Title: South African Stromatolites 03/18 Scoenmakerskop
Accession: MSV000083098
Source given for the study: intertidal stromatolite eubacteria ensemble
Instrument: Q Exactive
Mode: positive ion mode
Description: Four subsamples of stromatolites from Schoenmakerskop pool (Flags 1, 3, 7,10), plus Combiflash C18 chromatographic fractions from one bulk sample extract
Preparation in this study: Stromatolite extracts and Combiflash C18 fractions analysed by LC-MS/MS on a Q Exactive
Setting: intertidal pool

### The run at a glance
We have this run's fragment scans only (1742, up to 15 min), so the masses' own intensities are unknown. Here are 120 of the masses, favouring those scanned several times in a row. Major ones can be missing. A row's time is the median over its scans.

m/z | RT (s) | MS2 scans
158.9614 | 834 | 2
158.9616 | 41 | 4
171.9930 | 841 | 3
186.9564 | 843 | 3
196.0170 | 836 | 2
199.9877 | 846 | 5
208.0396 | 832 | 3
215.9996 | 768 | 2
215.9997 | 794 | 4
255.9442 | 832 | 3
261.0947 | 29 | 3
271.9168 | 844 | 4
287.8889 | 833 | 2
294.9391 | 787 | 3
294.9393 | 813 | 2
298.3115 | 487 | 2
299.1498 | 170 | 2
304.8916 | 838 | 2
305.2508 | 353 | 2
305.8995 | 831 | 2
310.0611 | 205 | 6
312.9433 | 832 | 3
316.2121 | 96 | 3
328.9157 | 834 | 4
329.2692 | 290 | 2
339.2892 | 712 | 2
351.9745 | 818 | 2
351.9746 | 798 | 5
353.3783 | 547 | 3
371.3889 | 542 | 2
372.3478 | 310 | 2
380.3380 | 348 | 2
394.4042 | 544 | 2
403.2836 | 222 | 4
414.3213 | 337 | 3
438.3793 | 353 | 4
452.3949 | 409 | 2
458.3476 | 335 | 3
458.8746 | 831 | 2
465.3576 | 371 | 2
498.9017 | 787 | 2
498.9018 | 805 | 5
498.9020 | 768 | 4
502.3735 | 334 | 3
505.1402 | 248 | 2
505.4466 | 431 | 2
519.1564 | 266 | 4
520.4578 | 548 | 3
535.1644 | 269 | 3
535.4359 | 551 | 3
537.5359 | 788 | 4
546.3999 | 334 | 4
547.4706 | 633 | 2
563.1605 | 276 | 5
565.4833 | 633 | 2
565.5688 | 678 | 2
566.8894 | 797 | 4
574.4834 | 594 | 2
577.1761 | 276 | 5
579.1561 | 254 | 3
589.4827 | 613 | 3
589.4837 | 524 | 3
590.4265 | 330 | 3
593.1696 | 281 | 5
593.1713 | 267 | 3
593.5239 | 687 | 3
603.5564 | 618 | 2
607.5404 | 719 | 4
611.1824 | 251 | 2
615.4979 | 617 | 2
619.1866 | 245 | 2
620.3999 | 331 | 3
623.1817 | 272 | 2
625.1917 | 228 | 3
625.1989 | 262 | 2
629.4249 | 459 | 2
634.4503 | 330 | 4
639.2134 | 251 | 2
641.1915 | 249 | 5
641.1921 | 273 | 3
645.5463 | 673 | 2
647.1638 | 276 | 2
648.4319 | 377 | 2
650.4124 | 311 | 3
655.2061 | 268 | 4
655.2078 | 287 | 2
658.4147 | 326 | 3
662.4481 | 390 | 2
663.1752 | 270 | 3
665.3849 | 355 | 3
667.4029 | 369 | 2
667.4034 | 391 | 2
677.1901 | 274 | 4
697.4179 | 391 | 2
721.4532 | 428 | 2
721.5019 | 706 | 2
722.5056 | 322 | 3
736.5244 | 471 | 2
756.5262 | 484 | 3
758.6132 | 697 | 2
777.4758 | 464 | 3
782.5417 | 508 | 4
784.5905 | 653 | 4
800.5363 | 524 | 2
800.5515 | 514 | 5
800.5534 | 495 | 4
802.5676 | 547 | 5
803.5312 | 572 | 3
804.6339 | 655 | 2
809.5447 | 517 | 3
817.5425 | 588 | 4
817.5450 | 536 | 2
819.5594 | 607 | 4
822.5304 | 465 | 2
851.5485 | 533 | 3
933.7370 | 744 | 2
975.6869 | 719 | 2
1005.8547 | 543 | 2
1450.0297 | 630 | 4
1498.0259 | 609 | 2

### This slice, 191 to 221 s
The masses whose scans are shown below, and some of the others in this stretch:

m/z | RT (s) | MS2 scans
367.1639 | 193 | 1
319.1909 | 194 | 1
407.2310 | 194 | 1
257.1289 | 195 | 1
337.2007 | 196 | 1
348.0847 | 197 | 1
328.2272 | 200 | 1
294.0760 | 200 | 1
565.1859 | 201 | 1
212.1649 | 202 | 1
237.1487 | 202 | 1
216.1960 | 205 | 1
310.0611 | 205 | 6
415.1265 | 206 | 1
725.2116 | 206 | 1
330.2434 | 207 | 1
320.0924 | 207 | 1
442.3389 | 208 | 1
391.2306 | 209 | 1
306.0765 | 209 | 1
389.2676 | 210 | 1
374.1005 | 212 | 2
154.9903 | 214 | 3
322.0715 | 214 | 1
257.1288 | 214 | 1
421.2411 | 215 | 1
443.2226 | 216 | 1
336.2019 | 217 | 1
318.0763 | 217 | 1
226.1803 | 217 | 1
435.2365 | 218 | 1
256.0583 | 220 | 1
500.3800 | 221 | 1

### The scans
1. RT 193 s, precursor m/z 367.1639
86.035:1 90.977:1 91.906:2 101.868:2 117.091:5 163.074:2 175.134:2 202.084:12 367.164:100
Best ion formula, uncertain: C19H24N2NaO4+. (p = 0.66).
Peak formulas, by exact mass:
- 117.091 = C6H13O2+
- 175.134 = C9H19O3+
- 202.084 = C10H13NNaO2+
- 367.164 = precursor

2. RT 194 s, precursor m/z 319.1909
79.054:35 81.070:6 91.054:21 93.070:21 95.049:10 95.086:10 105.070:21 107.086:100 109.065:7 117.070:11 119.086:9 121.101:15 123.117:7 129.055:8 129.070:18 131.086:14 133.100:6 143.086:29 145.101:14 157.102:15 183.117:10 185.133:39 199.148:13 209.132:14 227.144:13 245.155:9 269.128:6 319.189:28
Composition C19H27O4+; not identified further. (p = 1.00).
Peak formulas, by exact mass:
- 79.054 = C6H7+
- 81.070 = C6H9+
- 91.054 = C7H7+
- 93.070 = C7H9+
- 95.049 = C6H7O+
- 95.086 = C7H11+
- 105.070 = C8H9+
- 107.086 = C8H11+
- 109.065 = C7H9O+
- 117.070 = C9H9+
- 119.086 = C9H11+
- 121.101 = C9H13+
- 123.117 = C9H15+
- 129.055 = C6H9O3+
- 129.070 = C10H9+
- 131.086 = C10H11+
- 133.100 = C10H13+
- 143.086 = C11H11+
- 145.101 = C11H13+
- 157.102 = C12H13+
- 183.117 = C14H15+
- 185.133 = C14H17+
- 199.148 = C15H19+
- 209.132 = C16H17+
- 227.144 = C16H19O+
- 245.155 = C16H21O2+
- 319.189 = precursor

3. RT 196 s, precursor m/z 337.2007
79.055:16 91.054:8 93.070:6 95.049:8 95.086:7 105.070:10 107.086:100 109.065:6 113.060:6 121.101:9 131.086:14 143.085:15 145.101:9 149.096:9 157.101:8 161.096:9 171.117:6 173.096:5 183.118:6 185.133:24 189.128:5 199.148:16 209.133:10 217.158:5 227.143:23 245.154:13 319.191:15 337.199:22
Composition C19H29O5+; not identified further. (p = 0.99).
Peak formulas, by exact mass:
- 79.055 = C6H7+
- 91.054 = C7H7+
- 93.070 = C7H9+
- 95.049 = C6H7O+
- 95.086 = C7H11+
- 105.070 = C8H9+
- 107.086 = C8H11+
- 109.065 = C7H9O+
- 113.060 = C6H9O2+
- 121.101 = C9H13+
- 131.086 = C10H11+
- 143.085 = C11H11+
- 145.101 = C11H13+
- 149.096 = C10H13O+
- 157.101 = C12H13+
- 161.096 = C11H13O+
- 171.117 = C13H15+
- 173.096 = C12H13O+
- 183.118 = C14H15+
- 185.133 = C14H17+
- 189.128 = C13H17O+
- 199.148 = C15H19+
- 209.133 = C16H17+
- 217.158 = C15H21O+
- 227.143 = C16H19O+
- 245.154 = C16H21O2+
- 319.191 = C19H27O4+
- 337.199 = precursor

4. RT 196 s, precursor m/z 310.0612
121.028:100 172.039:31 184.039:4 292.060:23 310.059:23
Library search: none. No confident formula.

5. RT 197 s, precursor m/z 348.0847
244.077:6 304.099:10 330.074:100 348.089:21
Best ion formula, uncertain: C18H13F3NO3+. (p = 0.51).
Peak formulas, by exact mass:
- 330.074 = C18H11F3NO2+
Candidates for C18H12F3NO3 [M+H]+, with the chance of each:
- O=C(O)c1cc2c(cc1O)-c1[nH]c3ccc(C(F)(F)F)cc3c1CC2 (0.10)
- something else (0.90)

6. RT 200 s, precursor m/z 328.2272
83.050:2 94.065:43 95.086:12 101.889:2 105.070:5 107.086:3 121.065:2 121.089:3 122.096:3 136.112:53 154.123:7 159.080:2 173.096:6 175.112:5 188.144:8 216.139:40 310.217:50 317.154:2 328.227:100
C21H30NO2+; most likely C21H29NO2 as [M+H]+. No structure assigned. (p = 0.86). Class: Phenol ethers.
Peak formulas, by exact mass:
- 83.050 = C5H7O+
- 94.065 = C6H8N+
- 95.086 = C7H11+
- 105.070 = C8H9+
- 107.086 = C8H11+
- 122.096 = C8H12N+
- 136.112 = C9H14N+
- 154.123 = C9H16NO+
- 159.080 = C11H11O+
- 173.096 = C12H13O+
- 175.112 = C12H15O+
- 188.144 = C13H18N+
- 216.139 = C14H18NO+
- 310.217 = C21H28NO+
- 328.227 = precursor

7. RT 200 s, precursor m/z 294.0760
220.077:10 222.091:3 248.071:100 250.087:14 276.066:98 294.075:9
C17H12NO4+; most likely C17H11NO4 as [M+H]+. No structure assigned. (p = 0.95).
Peak formulas, by exact mass:
- 220.077 = C15H10NO+
- 248.071 = C16H10NO2+
- 250.087 = C16H12NO2+
- 276.066 = C17H10NO3+
- 294.075 = precursor
Candidates for C17H11NO4 [M+H]+, with the chance of each:
- 2-[(3,4-dioxonaphthalen-1-yl)amino]benzoic acid, O=C1C=C(Nc2ccccc2C(=O)O)c2ccccc2C1=O (0.06)
- 3-phenylquinoline-2,4-dicarboxylic acid, O=C(O)c1nc2ccccc2c(C(=O)O)c1-c1ccccc1 (0.04)
- 1-hydroxy-4-oxo-3-phenyliminonaphthalene-2-carboxylic acid, O=C(O)C1=C(O)c2ccccc2C(=O)C1=Nc1ccccc1 (0.04)
- 2-[(1,4-dioxonaphthalen-2-yl)amino]benzoic acid, O=C(O)c1ccccc1NC1=CC(=O)c2ccccc2C1=O (0.03)
- something else (0.83)

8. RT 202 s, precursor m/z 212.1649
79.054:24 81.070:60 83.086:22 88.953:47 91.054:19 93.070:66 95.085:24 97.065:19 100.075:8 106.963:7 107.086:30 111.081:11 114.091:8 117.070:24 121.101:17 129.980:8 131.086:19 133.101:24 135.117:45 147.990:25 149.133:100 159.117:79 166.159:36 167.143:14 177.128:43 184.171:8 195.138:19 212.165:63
Composition C12H22NO2+; not identified further. (p = 1.00).
Peak formulas, by exact mass:
- 79.054 = C6H7+
- 81.070 = C6H9+
- 83.086 = C6H11+
- 91.054 = C7H7+
- 93.070 = C7H9+
- 95.085 = C7H11+
- 97.065 = C6H9O+
- 100.075 = C5H10NO+
- 107.086 = C8H11+
- 111.081 = C7H11O+
- 114.091 = C6H12NO+
- 117.070 = C9H9+
- 121.101 = C9H13+
- 131.086 = C10H11+
- 133.101 = C10H13+
- 135.117 = C10H15+
- 149.133 = C11H17+
- 159.117 = C12H15+
- 166.159 = C11H20N+
- 167.143 = C11H19O+
- 177.128 = C12H17O+
- 184.171 = C11H22NO+
- 195.138 = C12H19O2+
- 212.165 = precursor

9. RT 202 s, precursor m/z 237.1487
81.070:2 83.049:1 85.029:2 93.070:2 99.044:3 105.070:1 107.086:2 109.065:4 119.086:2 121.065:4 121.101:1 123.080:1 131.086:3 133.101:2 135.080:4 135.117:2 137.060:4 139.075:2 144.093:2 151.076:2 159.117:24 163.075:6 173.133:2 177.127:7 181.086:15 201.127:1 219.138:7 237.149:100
Composition C14H21O3+; not identified further. (p = 1.00).
Peak formulas, by exact mass:
- 81.070 = C6H9+
- 83.049 = C5H7O+
- 85.029 = C4H5O2+
- 93.070 = C7H9+
- 99.044 = C5H7O2+
- 105.070 = C8H9+
- 107.086 = C8H11+
- 109.065 = C7H9O+
- 119.086 = C9H11+
- 121.065 = C8H9O+
- 121.101 = C9H13+
- 123.080 = C8H11O+
- 131.086 = C10H11+
- 133.101 = C10H13+
- 135.080 = C9H11O+
- 135.117 = C10H15+
- 137.060 = C8H9O2+
- 139.075 = C8H11O2+
- 151.076 = C9H11O2+
- 159.117 = C12H15+
- 163.075 = C10H11O2+
- 173.133 = C13H17+
- 177.127 = C12H17O+
- 181.086 = C10H13O3+
- 219.138 = C14H19O2+
- 237.149 = precursor

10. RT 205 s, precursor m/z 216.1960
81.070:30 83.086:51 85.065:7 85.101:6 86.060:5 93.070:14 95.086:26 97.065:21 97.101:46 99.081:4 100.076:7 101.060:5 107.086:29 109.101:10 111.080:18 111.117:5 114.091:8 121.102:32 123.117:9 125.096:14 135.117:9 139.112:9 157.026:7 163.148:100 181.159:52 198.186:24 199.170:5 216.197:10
Composition C12H26NO2+; not identified further. (p = 1.00).
Peak formulas, by exact mass:
- 81.070 = C6H9+
- 83.086 = C6H11+
- 85.065 = C5H9O+
- 85.101 = C6H13+
- 86.060 = C4H8NO+
- 93.070 = C7H9+
- 95.086 = C7H11+
- 97.065 = C6H9O+
- 97.101 = C7H13+
- 99.081 = C6H11O+
- 100.076 = C5H10NO+
- 101.060 = C5H9O2+
- 107.086 = C8H11+
- 109.101 = C8H13+
- 111.080 = C7H11O+
- 111.117 = C8H15+
- 114.091 = C6H12NO+
- 121.102 = C9H13+
- 123.117 = C9H15+
- 135.117 = C10H15+
- 139.112 = C9H15O+
- 163.148 = C12H19+
- 181.159 = C12H21O+
- 198.186 = C12H24NO+
- 199.170 = C12H23O2+
- 216.197 = precursor

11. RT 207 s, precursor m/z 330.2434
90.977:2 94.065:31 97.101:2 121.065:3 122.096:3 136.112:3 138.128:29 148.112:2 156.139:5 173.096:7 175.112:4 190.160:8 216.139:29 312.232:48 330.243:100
C21H32NO2+; most likely C21H31NO2 as [M+H]+. No structure assigned. (p = 0.84).
Peak formulas, by exact mass:
- 94.065 = C6H8N+
- 97.101 = C7H13+
- 121.065 = C8H9O+
- 122.096 = C8H12N+
- 136.112 = C9H14N+
- 138.128 = C9H16N+
- 156.139 = C9H18NO+
- 173.096 = C12H13O+
- 175.112 = C12H15O+
- 190.160 = C13H20N+
- 216.139 = C14H18NO+
- 312.232 = C21H30NO+
- 330.243 = precursor

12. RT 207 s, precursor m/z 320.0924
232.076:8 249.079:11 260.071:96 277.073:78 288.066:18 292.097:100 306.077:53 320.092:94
Composition C19H14NO4+; not identified further. (p = 1.00).
Peak formulas, by exact mass:
- 232.076 = C16H10NO+
- 249.079 = C16H11NO2+•
- 260.071 = C17H10NO2+
- 277.073 = C17H11NO3+•
- 288.066 = C18H10NO3+
- 292.097 = C18H14NO3+
- 306.077 = C18H12NO4+
- 320.092 = precursor

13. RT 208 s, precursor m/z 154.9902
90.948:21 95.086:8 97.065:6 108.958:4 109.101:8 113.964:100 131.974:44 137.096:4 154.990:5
Reads as iron adduct ion (FeC4H7N2O+). (p = 0.92)

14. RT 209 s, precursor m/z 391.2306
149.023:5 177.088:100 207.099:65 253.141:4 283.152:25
Hexa(methoxymethyl)melamine, C15H30N6O6, [M+H]+, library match (level 2). SMILES COCN(COC)c1nc(N(COC)COC)nc(N(COC)COC)n1.
Peak formulas, by exact mass:
- 177.088 = C7H9N6+
- 207.099 = C8H11N6O+

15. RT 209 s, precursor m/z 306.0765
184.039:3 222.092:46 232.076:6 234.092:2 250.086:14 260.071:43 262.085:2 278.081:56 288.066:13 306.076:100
Composition C18H12NO4+; not identified further. (p = 1.00).
Peak formulas, by exact mass:
- 184.039 = C11H6NO2+
- 222.092 = C15H12NO+
- 232.076 = C16H10NO+
- 250.086 = C16H12NO2+
- 260.071 = C17H10NO2+
- 278.081 = C17H12NO3+
- 288.066 = C18H10NO3+
- 306.076 = precursor

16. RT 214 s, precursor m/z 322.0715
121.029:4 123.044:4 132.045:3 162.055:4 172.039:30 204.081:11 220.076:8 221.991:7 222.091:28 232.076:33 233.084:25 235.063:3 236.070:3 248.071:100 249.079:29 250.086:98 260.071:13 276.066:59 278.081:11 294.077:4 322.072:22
C18H12NO5+; most likely C18H11NO5 as [M+H]+. No structure assigned. (p = 0.92).
Peak formulas, by exact mass:
- 172.039 = C10H6NO2+
- 204.081 = C15H10N+
- 220.076 = C15H10NO+
- 222.091 = C15H12NO+
- 232.076 = C16H10NO+
- 233.084 = C16H11NO+•
- 248.071 = C16H10NO2+
- 249.079 = C16H11NO2+•
- 250.086 = C16H12NO2+
- 260.071 = C17H10NO2+
- 276.066 = C17H10NO3+
- 278.081 = C17H12NO3+
- 322.072 = precursor

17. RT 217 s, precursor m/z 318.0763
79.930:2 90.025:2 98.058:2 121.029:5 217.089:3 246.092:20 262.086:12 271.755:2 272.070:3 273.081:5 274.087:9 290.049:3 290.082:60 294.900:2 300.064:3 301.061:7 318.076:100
C19H12NO4+; most likely C19H11NO4 as [M+H]+. No structure assigned. (p = 0.78).
Peak formulas, by exact mass:
- 121.029 = C7H5O2+
- 246.092 = C17H12NO+
- 262.086 = C17H12NO2+
- 274.087 = C18H12NO2+
- 290.082 = C18H12NO3+
- 318.076 = precursor

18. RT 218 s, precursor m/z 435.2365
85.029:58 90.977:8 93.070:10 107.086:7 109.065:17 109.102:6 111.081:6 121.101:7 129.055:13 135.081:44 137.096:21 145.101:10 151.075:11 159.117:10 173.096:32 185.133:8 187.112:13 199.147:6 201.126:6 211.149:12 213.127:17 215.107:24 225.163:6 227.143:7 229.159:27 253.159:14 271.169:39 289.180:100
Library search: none. Formula candidates: C24H35O7+, score 0.24. Small ions: 159.117 C12H15+, 145.101 C11H13+, 137.096 C9H13O+, 135.081 C9H11O+, 129.055 C6H9O3+, 121.101 C9H13+, 111.081 C7H11O+, 109.102 C8H13+, 109.065 C7H9O+, 107.086 C8H11+, 93.070 C7H9+, 85.029 C4H5O2+.

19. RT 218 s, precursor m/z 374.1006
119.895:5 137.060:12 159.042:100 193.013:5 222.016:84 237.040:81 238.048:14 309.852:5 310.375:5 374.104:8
Best ion formula, uncertain: C20H17NNaO5+. (p = 0.67).
Peak formulas, by exact mass:
- 137.060 = C8H9O2+
- 159.042 = C8H8NaO2+
- 193.013 = C9H5O5+
- 237.040 = C12H8NNaO3+•
- 238.048 = C12H9NNaO3+
- 374.104 = precursor

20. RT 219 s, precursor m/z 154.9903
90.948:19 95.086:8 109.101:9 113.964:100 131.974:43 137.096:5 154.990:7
Reads as iron adduct ion (FeC4H7N2O+). (p = 0.92)

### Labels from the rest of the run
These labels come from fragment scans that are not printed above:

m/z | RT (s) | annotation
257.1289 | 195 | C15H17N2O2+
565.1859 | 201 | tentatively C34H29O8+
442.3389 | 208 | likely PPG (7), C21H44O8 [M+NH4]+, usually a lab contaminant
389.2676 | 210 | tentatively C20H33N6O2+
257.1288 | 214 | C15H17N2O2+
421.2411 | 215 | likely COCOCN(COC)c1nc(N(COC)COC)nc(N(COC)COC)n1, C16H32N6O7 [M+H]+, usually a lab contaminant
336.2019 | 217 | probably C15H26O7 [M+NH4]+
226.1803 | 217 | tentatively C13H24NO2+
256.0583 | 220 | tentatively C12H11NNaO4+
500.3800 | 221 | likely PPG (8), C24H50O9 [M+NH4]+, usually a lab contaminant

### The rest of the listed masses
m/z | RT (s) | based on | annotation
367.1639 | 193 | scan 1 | tentatively C19H24N2NaO4+
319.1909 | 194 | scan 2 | C19H27O4+
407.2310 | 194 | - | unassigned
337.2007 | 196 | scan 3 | C19H29O5+
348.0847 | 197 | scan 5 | tentatively C18H13F3NO3+
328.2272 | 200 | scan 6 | probably C21H29NO2 [M+H]+
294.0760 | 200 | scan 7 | probably C17H11NO4 [M+H]+
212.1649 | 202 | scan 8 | C12H22NO2+
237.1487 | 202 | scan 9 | C14H21O3+
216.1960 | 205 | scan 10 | C12H26NO2+
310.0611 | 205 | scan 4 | unassigned
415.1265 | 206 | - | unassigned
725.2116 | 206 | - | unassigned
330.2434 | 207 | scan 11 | probably C21H31NO2 [M+H]+
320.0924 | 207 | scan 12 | C19H14NO4+
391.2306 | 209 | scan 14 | putatively Hexa(methoxymethyl)melamine, C15H30N6O6 [M+H]+, usually a lab contaminant
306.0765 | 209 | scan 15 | C18H12NO4+
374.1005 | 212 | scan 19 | tentatively C20H17NNaO5+
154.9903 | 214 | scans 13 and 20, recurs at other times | probably an iron adduct ion (perhaps background, or a peak's tail)
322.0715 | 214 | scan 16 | probably C18H11NO5 [M+H]+
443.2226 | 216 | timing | probably [M+Na]+ of the molecule that gives 421.2411 (likely COCOCN(COC)c1nc(N(COC)COC)nc(N(COC)COC)n1), usually a lab contaminant
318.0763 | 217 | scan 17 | probably C19H11NO4 [M+H]+
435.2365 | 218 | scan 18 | unassigned

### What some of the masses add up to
- At 215 s, 2 masses probably come from one molecule, likely COCOCN(COC)c1nc(N(COC)COC)nc(N(COC)COC)n1 (C16H32N6O7), usually a lab contaminant: 421.2411 [M+H]+ and 443.2226 [M+Na]+.